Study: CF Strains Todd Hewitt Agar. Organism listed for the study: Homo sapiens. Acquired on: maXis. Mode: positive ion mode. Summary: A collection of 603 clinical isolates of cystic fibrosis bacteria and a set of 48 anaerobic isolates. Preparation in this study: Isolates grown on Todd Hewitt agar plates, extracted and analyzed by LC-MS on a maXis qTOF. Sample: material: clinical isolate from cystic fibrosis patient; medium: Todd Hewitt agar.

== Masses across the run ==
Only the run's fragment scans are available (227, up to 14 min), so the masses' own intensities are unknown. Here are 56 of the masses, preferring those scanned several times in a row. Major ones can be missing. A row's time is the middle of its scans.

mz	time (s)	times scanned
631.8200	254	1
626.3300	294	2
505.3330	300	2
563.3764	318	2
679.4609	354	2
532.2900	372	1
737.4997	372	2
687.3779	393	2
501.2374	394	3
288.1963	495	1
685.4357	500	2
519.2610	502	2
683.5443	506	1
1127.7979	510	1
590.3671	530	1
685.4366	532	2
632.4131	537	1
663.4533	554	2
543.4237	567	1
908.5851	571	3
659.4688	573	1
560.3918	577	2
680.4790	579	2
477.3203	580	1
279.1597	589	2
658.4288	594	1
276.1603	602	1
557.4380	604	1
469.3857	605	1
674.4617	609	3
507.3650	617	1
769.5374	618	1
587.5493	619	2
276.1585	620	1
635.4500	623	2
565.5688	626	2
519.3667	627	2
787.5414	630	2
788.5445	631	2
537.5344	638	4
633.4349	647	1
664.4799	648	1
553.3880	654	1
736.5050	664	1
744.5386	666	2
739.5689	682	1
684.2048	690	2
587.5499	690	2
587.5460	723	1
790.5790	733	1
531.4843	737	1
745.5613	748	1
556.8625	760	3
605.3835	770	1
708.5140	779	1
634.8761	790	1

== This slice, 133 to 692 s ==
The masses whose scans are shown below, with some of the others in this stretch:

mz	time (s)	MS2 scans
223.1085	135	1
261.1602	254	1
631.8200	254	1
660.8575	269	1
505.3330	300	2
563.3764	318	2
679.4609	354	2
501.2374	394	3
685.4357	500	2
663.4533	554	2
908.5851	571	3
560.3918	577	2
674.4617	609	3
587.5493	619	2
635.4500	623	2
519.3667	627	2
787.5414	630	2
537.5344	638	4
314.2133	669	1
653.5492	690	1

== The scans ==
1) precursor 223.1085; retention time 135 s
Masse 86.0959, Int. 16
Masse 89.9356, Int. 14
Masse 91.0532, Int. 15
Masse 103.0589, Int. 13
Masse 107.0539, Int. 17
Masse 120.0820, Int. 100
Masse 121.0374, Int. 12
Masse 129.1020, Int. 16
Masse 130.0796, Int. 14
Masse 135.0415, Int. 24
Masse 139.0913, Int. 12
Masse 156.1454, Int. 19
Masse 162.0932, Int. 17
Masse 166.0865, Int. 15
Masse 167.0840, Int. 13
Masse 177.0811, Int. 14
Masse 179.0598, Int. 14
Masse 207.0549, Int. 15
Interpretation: Best ion formula, uncertain: C11H15N2O3+. Some main peaks are unassigned, so the spectrum may be mixed.

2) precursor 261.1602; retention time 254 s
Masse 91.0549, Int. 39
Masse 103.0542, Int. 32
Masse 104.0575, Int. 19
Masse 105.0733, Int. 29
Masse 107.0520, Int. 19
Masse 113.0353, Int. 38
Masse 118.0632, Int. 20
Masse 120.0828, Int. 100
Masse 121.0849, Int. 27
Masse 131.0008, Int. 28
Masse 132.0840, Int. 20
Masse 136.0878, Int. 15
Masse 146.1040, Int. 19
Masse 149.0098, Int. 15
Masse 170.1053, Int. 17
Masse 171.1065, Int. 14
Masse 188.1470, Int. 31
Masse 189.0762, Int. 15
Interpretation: Fragments: 113.0353 C4H5N2O2+, 103.0542 C8H7+, 91.0549 C7H7+. Best ion formula, uncertain: C15H21N2O2+. Some main peaks are unassigned, so the spectrum may be mixed.

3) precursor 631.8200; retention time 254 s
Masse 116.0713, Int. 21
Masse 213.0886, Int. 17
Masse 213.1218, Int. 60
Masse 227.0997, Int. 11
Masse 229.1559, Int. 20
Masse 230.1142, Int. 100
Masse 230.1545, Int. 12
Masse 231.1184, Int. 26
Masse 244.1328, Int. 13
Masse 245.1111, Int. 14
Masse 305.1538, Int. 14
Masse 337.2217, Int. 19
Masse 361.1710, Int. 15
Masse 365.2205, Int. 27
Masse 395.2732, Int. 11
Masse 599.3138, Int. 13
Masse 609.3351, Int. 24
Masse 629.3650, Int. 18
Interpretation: Small ions: 116.0713 C5H10NO2+. No formula scored well. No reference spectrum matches.

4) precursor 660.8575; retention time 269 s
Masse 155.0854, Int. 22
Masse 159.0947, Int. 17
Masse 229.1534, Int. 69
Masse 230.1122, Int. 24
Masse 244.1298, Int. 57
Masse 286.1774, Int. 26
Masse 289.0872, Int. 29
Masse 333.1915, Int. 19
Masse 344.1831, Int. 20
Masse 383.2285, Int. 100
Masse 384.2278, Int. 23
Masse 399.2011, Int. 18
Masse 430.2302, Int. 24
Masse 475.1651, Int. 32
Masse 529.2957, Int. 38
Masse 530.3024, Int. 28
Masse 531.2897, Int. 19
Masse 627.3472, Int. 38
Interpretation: Small ions: 155.0854 C12H11+. No formula scored well. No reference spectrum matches.

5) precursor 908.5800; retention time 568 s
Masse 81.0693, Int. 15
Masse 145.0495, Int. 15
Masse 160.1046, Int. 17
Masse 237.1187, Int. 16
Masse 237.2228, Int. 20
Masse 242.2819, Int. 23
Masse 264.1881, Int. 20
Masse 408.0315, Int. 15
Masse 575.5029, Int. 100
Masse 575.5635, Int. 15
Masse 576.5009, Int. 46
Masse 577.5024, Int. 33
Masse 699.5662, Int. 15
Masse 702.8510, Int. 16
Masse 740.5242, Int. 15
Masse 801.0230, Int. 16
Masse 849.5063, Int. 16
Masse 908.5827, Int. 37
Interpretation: Losses from the precursor: C3H9N to 849.5063. Small ions: 81.0693 C6H9+. No formula scored well. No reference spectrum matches.

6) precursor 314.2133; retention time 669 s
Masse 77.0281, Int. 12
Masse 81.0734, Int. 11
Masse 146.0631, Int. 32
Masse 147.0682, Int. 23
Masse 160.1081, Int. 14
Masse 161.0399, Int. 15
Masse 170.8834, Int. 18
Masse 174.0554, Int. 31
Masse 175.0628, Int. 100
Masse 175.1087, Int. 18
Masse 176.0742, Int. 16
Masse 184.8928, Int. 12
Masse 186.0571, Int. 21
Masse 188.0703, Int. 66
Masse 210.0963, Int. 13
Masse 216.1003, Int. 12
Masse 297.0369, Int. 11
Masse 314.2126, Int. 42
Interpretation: Best ion formula, uncertain: C20H28NO2+. Likely class: Quinolines and derivatives.

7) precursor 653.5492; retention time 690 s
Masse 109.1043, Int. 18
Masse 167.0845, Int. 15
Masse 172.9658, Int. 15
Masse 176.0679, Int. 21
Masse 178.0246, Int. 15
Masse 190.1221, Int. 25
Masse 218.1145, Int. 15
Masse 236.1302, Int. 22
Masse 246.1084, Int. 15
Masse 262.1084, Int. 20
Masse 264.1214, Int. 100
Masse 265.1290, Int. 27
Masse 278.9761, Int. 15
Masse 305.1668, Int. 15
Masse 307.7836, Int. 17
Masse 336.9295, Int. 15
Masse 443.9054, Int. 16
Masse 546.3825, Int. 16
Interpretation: No formula scored well. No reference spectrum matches.

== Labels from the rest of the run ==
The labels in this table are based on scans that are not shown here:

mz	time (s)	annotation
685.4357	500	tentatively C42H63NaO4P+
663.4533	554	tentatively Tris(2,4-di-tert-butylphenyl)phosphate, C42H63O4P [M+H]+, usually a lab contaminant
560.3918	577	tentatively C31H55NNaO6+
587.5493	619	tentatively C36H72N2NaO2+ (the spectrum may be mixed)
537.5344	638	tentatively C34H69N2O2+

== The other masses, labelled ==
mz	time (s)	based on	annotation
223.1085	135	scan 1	tentatively C11H15N2O3+ (the spectrum may be mixed)
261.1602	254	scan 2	tentatively C15H21N2O2+ (the spectrum may be mixed)
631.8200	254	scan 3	unassigned
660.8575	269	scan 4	unassigned
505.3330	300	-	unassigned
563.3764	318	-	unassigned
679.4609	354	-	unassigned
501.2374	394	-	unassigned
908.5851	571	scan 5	unassigned
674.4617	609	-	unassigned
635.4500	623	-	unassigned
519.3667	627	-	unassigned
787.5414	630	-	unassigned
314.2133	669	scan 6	tentatively C20H28NO2+
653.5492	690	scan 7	unassigned